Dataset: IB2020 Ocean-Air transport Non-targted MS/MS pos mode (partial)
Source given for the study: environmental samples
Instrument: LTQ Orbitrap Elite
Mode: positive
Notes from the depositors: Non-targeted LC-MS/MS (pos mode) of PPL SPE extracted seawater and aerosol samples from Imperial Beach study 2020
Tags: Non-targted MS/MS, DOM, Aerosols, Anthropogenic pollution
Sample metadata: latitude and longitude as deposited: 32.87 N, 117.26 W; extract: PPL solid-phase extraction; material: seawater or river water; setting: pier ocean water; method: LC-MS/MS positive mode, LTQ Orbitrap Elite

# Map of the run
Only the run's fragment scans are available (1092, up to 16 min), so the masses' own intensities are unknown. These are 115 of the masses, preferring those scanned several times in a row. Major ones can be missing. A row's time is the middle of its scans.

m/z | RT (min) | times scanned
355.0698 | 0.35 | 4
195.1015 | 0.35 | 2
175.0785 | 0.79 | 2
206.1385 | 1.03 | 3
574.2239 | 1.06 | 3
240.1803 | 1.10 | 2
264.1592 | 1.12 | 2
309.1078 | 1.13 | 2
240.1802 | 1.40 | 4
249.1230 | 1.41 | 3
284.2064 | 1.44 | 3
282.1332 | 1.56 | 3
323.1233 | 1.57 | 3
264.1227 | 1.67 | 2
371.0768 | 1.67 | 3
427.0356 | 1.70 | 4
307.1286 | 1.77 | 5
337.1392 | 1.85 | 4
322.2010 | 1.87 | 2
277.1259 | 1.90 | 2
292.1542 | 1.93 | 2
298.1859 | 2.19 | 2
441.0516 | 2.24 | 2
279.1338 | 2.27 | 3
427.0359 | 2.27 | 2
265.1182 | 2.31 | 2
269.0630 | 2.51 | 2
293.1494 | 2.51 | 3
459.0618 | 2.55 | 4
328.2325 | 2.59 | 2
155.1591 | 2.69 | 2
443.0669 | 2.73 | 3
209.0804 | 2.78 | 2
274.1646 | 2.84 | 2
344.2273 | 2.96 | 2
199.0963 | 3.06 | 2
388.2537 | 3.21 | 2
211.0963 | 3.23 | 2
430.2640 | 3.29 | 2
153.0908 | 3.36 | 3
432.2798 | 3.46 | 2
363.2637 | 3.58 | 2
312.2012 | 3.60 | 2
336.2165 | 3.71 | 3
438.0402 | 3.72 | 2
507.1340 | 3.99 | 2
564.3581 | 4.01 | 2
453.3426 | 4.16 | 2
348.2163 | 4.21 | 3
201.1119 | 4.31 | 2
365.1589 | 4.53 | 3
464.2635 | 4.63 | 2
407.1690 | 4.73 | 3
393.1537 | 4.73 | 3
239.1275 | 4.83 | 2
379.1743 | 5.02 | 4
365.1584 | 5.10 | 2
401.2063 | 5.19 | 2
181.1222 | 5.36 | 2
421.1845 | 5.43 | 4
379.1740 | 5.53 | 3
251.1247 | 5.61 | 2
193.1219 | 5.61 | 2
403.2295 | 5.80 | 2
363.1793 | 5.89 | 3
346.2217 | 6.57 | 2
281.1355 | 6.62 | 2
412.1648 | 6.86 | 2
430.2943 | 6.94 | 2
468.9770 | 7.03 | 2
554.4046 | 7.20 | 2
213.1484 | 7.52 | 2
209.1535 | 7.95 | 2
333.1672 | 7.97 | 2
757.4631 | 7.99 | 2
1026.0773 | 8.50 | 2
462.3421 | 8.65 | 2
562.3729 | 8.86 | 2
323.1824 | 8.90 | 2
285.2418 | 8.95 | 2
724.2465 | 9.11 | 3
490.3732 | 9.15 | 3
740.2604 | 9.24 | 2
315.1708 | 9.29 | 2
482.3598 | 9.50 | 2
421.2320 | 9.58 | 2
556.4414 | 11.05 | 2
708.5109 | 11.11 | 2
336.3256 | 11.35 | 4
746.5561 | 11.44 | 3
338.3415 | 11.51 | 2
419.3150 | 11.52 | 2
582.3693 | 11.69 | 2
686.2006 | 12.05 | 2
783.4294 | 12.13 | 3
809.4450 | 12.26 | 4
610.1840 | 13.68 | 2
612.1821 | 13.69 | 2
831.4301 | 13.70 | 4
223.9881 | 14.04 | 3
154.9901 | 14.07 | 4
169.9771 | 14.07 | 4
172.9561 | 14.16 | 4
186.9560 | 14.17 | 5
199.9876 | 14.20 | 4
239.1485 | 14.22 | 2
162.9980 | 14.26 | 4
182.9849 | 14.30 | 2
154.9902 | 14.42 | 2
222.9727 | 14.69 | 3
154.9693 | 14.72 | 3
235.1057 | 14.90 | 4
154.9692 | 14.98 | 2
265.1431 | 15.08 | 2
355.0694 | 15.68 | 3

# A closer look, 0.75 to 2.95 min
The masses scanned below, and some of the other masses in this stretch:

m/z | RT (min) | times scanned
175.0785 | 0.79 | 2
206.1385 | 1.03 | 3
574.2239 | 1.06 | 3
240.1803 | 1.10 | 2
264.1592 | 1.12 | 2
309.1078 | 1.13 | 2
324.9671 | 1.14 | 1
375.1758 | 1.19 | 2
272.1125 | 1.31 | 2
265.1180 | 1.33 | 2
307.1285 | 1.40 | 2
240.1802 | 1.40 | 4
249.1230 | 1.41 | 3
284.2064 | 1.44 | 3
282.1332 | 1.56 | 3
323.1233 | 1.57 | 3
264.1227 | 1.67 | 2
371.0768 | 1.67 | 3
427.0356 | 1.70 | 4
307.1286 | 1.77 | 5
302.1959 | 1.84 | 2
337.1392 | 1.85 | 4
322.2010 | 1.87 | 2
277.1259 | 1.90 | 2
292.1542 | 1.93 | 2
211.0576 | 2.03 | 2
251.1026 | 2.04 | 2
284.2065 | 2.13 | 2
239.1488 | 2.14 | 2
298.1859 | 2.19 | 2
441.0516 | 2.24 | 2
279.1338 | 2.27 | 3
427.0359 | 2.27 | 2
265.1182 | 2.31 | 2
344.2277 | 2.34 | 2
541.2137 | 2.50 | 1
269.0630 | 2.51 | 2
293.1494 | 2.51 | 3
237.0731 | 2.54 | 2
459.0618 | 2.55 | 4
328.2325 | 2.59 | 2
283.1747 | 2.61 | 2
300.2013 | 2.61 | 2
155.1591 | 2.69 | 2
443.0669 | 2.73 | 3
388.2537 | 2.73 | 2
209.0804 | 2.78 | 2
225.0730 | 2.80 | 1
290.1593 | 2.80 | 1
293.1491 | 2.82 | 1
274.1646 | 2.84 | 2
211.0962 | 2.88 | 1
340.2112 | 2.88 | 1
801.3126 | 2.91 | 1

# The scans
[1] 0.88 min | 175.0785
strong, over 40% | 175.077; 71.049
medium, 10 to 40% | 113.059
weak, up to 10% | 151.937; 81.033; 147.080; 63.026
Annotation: Tentative composition C8H15O2S+. Estimated probability 0.66.
Assigned peaks:
63.026: C2H7S+
71.049: C4H7O+
81.033: C5H5O+
113.059: C6H9O2+ (C2H6S lost)
175.077: precursor

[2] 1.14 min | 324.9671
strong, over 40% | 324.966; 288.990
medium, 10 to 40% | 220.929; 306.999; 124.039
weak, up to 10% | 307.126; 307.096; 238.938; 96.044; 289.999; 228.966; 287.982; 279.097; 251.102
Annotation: Mass differences fit HCl to 288.990. By mass alone: 124.039 C6H6NO2+, 96.044 C5H6NO+. No confident formula. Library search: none.

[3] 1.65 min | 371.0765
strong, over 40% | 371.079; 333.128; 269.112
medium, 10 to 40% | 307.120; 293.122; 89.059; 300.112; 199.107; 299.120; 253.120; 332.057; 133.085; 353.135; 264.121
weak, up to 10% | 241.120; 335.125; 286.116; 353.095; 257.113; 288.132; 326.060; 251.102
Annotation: By mass alone: 133.085 C6H13O3+, 89.059 C4H9O2+. Possible markers: 133.085 (polyethylene glycol unit), 89.059 (polyethylene glycol unit). No confident formula. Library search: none.

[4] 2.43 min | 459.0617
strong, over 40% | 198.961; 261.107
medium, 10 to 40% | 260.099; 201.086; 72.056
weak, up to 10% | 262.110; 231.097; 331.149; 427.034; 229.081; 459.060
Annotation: Formula candidates: C18H20ClN2O8S+, score 0.20. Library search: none.

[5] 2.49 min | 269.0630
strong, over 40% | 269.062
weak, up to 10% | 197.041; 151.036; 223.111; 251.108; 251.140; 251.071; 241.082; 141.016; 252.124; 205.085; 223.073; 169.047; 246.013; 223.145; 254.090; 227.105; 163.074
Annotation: Tentative composition C10H14NaO7+.

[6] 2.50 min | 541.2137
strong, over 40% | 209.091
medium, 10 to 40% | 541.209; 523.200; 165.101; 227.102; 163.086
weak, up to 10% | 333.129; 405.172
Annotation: Mass differences fit H2O to 523.200. By mass alone: 165.101 C9H13N2O+. Formula candidates: C32H33N2O4S+, score 0.23. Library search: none.

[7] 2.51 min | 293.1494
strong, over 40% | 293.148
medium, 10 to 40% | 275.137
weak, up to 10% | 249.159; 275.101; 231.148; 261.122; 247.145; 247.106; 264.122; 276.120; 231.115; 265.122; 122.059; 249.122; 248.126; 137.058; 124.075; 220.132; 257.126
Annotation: [M+H]+ of C15H20N2O4; best candidate, uncertain: Epiderstatin, CC1CC(C)C(O)=NC1=CC(=O)CC1CC(=O)N=C(O)C1. Estimated probability 0.55.
Assigned peaks:
122.059: C7H8NO+
124.075: C7H10NO+
137.058: C8H9O2+
220.132: C13H18NO2+ (C2H3NO2 lost)
231.148: C14H19N2O+ (CH2O3 lost)
247.106: C13H15N2O3+ (C2H6O lost)
248.126: C14H18NO3+ (CH3NO lost)
249.122: C13H17N2O3+ (C2H4O lost)
249.159: C14H21N2O2+ (CO2 lost)
261.122: C14H17N2O3+ (CH4O lost)
264.122: C14H18NO4+ (CH3N lost)
275.137: C15H19N2O3+ (H2O lost)
293.148: precursor
Ranked candidates for C15H20N2O4 [M+H]+:
Epiderstatin, CC1CC(C)C(O)=NC1=CC(=O)CC1CC(=O)N=C(O)C1: 55%
CC1(C)CC(=N)C(=C(O)CC2CC(=O)NC(=O)C2)C(=O)C1: 3%
none of these: 42%

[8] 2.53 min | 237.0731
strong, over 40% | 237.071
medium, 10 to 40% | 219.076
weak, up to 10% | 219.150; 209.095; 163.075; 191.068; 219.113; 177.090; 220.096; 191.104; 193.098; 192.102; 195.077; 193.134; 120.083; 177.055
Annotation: The ion is C10H14NaO5+. Another ion of the same compound would help confirm this.

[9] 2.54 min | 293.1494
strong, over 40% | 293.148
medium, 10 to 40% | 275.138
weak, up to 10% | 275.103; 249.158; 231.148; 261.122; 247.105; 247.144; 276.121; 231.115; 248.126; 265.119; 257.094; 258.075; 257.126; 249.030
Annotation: [M+H]+ of C15H20N2O4; best candidate, uncertain: Epiderstatin, CC1CC(C)C(O)=NC1=CC(=O)CC1CC(=O)N=C(O)C1. Estimated probability 0.56.
Assigned peaks:
231.148: C14H19N2O+ (CH2O3 lost)
247.144: C14H19N2O2+ (CH2O2 lost)
248.126: C14H18NO3+ (CH3NO lost)
249.158: C14H21N2O2+ (CO2 lost)
261.122: C14H17N2O3+ (CH4O lost)
275.138: C15H19N2O3+ (H2O lost)
276.121: C15H18NO4+ (NH3 lost)
293.148: precursor
Ranked candidates for C15H20N2O4 [M+H]+:
Epiderstatin, CC1CC(C)C(O)=NC1=CC(=O)CC1CC(=O)N=C(O)C1: 56%
CC1(C)CC(=N)C(=C(O)CC2CC(=O)NC(=O)C2)C(=O)C1: 3%
none of these: 41%

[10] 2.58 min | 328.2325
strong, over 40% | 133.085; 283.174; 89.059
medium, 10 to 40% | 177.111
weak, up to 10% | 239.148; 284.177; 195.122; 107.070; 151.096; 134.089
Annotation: Likely formula C14H30O7 ([M+NH4]+, ion C14H34NO7+). Estimated probability 0.90. Class: Organooxygen compounds.
Assigned peaks:
89.059: C4H9O2+
107.070: C4H11O3+
133.085: C6H13O3+
151.096: C6H15O4+
177.111: C8H17O4+
195.122: C8H19O5+
239.148: C10H23O6+ (C4H11NO lost)
283.174: C12H27O7+ (C2H7N lost)
Ranked candidates for C14H30O7 [M+NH4]+:
CCOCCOCCOCCOCCOCCOCCO: 61%
none of these: 39%

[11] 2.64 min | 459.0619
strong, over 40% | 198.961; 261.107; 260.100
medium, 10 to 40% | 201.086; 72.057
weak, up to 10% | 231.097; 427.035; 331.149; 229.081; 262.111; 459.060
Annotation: Formula candidates: C18H20ClN2O8S+, score 0.17. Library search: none.

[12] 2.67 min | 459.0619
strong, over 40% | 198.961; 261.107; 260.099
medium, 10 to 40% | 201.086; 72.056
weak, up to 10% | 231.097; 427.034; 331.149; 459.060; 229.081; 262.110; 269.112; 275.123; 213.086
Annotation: Formula candidates: C18H20ClN2O8S+, score 0.18. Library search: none.

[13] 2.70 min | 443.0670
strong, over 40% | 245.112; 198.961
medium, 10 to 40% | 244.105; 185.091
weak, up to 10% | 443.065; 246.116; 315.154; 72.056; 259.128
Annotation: Formula candidates: C18H20ClN2O7S+, score 0.11. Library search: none.

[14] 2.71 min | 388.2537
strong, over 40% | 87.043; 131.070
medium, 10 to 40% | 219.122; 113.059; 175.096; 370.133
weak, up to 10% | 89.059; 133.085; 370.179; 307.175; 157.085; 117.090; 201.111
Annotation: Tentatively Octaethylene glycol, OCCOCCOCCOCCOCCOCCOCCOCCO or a related isomer (C16H34O9, [M+NH4]+). Estimated probability 0.64. Class: Organooxygen compounds.
Assigned peaks:
87.043: C4H7O2+
89.059: C4H9O2+
113.059: C6H9O2+
117.090: C6H13O2+
131.070: C6H11O3+
133.085: C6H13O3+
157.085: C8H13O3+
175.096: C8H15O4+
201.111: C10H17O4+
Ranked candidates for C16H34O9 [M+NH4]+:
Octaethylene glycol, OCCOCCOCCOCCOCCOCCOCCOCCO: 38%
none of these: 62%

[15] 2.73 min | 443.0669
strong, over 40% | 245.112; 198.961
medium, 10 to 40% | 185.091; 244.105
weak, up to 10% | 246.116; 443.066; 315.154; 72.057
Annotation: Formula candidates: C18H20ClN2O7S+, score 0.32. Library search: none.

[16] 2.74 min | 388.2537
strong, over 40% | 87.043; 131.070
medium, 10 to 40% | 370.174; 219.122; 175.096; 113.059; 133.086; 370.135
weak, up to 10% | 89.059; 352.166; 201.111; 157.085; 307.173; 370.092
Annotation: Tentatively Octaethylene glycol, OCCOCCOCCOCCOCCOCCOCCOCCO or a related isomer (C16H34O9, [M+NH4]+). Estimated probability 0.64. Class: Organooxygen compounds.
Assigned peaks:
87.043: C4H7O2+
89.059: C4H9O2+
113.059: C6H9O2+
131.070: C6H11O3+
133.086: C6H13O3+
157.085: C8H13O3+
175.096: C8H15O4+
201.111: C10H17O4+
307.173: C14H27O7+
Ranked candidates for C16H34O9 [M+NH4]+:
Octaethylene glycol, OCCOCCOCCOCCOCCOCCOCCOCCO: 38%
none of these: 62%

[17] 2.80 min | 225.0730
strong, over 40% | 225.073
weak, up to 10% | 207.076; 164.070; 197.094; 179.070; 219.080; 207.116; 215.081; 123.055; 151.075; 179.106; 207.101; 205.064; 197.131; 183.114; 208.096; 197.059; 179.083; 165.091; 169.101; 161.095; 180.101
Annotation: The ion is C9H14NaO5+. This scan alone may not settle the call.

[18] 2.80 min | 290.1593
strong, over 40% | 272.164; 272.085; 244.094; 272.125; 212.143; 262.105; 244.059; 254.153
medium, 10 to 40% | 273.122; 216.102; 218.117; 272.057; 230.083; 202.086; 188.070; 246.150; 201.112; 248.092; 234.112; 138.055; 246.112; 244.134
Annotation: Tentative composition C13H24NO6+. The call may need more than this one scan.

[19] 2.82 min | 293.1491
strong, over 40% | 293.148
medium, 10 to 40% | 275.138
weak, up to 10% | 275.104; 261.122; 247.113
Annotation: [M+H]+ of C15H20N2O4; best candidate, uncertain: Epiderstatin, CC1CC(C)C(O)=NC1=CC(=O)CC1CC(=O)N=C(O)C1. Estimated probability 0.56.
Assigned peaks:
261.122: C14H17N2O3+ (CH4O lost)
275.138: C15H19N2O3+ (H2O lost)
293.148: precursor
Ranked candidates for C15H20N2O4 [M+H]+:
Epiderstatin, CC1CC(C)C(O)=NC1=CC(=O)CC1CC(=O)N=C(O)C1: 56%
CC1(C)CC(=N)C(=C(O)CC2CC(=O)NC(=O)C2)C(=O)C1: 3%
none of these: 41%

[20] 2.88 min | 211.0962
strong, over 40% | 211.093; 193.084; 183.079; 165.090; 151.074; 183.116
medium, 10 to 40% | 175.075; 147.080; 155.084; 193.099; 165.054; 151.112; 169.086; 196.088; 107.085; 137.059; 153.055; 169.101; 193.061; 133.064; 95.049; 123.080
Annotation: Likely formula C11H14O4 ([M+H]+, ion C11H15O4+). Estimated probability 0.82.
Assigned peaks:
95.049: C6H7O+
107.085: C8H11+
123.080: C8H11O+ (C3H4O3 lost)
133.064: C9H9O+ (C2H6O3 lost)
137.059: C8H9O2+ (C3H6O2 lost)
147.080: C10H11O+ (CH2O2 + H2O lost)
151.074: C9H11O2+ (C2H4O2 lost)
153.055: C8H9O3+ (C3H6O lost)
165.054: C9H9O3+ (C2H6O lost)
165.090: C10H13O2+ (CH2O2 lost)
169.086: C9H13O3+ (C2H2O lost)
175.075: C11H11O2+ (2 H2O lost)
193.084: C11H13O3+ (H2O lost)
211.093: precursor

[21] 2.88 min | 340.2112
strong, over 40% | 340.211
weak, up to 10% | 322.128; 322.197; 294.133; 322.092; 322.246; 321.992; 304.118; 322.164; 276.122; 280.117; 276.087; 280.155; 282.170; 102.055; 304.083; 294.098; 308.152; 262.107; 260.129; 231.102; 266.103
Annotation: Likely calcium adduct ion: CaC12H34N3O5+. Estimated probability 0.52.

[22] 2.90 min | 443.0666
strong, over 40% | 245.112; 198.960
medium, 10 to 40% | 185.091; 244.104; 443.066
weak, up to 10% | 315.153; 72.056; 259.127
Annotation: Formula candidates: C18H20ClN2O7S+, score 0.15. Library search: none.

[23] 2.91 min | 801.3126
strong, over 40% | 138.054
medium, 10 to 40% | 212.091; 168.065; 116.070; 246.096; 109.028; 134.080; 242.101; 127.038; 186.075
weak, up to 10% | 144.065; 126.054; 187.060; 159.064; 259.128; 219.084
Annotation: Tentative composition C32H53N2O21+. Estimated probability 0.65.
Assigned peaks:
109.028: C6H5O2+
116.070: C5H10NO2+
126.054: C6H8NO2+
127.038: C6H7O3+
134.080: C5H12NO3+
138.054: C7H8NO2+
144.065: C6H10NO3+
159.064: C7H11O4+
168.065: C8H10NO3+
186.075: C8H12NO4+
187.060: C8H11O5+
212.091: C10H14NO4+
242.101: C11H16NO5+
246.096: C10H16NO6+
259.128: C11H19N2O5+

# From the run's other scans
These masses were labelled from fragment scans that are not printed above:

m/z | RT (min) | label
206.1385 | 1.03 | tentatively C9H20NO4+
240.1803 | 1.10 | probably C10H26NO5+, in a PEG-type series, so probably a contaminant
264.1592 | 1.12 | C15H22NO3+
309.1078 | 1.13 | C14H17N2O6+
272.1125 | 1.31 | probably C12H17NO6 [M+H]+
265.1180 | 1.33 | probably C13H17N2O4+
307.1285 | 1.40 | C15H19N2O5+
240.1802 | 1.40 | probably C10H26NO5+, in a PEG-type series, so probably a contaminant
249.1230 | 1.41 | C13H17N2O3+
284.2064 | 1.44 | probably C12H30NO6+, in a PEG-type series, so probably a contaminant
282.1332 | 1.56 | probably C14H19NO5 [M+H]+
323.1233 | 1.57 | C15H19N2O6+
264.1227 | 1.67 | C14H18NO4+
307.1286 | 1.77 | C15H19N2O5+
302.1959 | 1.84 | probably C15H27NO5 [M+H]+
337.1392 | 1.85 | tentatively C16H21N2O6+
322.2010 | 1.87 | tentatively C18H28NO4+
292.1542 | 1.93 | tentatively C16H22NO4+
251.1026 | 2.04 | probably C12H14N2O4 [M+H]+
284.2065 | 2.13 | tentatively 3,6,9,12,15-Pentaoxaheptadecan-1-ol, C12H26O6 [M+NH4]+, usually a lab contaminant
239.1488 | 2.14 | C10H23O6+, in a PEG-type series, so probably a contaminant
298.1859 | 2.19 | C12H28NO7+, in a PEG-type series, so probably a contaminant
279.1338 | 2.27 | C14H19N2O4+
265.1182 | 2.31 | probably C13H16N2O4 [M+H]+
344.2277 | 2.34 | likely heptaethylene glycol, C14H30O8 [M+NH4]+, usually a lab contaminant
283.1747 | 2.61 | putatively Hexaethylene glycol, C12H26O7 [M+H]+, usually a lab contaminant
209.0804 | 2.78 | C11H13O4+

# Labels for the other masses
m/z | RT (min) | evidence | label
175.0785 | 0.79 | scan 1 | tentatively C8H15O2S+
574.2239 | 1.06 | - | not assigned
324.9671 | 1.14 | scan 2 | not assigned
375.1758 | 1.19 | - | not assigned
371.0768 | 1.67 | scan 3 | not assigned
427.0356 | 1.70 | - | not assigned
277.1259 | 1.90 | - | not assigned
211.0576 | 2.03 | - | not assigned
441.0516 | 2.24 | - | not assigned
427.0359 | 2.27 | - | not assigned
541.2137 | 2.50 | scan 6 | not assigned
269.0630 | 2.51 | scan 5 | tentatively C10H14NaO7+
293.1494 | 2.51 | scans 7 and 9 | tentatively Epiderstatin, C15H20N2O4 [M+H]+
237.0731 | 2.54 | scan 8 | probably C10H14NaO5+
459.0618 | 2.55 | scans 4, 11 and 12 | not assigned
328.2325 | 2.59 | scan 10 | probably C14H30O7 [M+NH4]+, in a PEG-type series, so probably a contaminant
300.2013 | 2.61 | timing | probably [M+NH4]+ of the molecule that gives 283.1747 (putatively Hexaethylene glycol), usually a lab contaminant
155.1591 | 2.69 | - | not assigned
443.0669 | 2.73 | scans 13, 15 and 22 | not assigned
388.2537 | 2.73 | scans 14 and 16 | tentatively Octaethylene glycol or an isomer, C16H34O9 [M+NH4]+, usually a lab contaminant
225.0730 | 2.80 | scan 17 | probably C9H14NaO5+
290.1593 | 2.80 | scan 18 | tentatively C13H24NO6+
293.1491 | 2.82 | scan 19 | tentatively Epiderstatin, C15H20N2O4 [M+H]+
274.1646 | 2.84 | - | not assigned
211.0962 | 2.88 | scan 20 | probably C11H14O4 [M+H]+
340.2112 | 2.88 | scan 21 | probably a calcium adduct ion
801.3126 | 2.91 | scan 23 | tentatively C32H53N2O21+

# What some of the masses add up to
- At 2.61 min, 2 masses probably come from one molecule, putatively Hexaethylene glycol (C12H26O7), usually a lab contaminant: 283.1747 [M+H]+ and 300.2013 [M+NH4]+.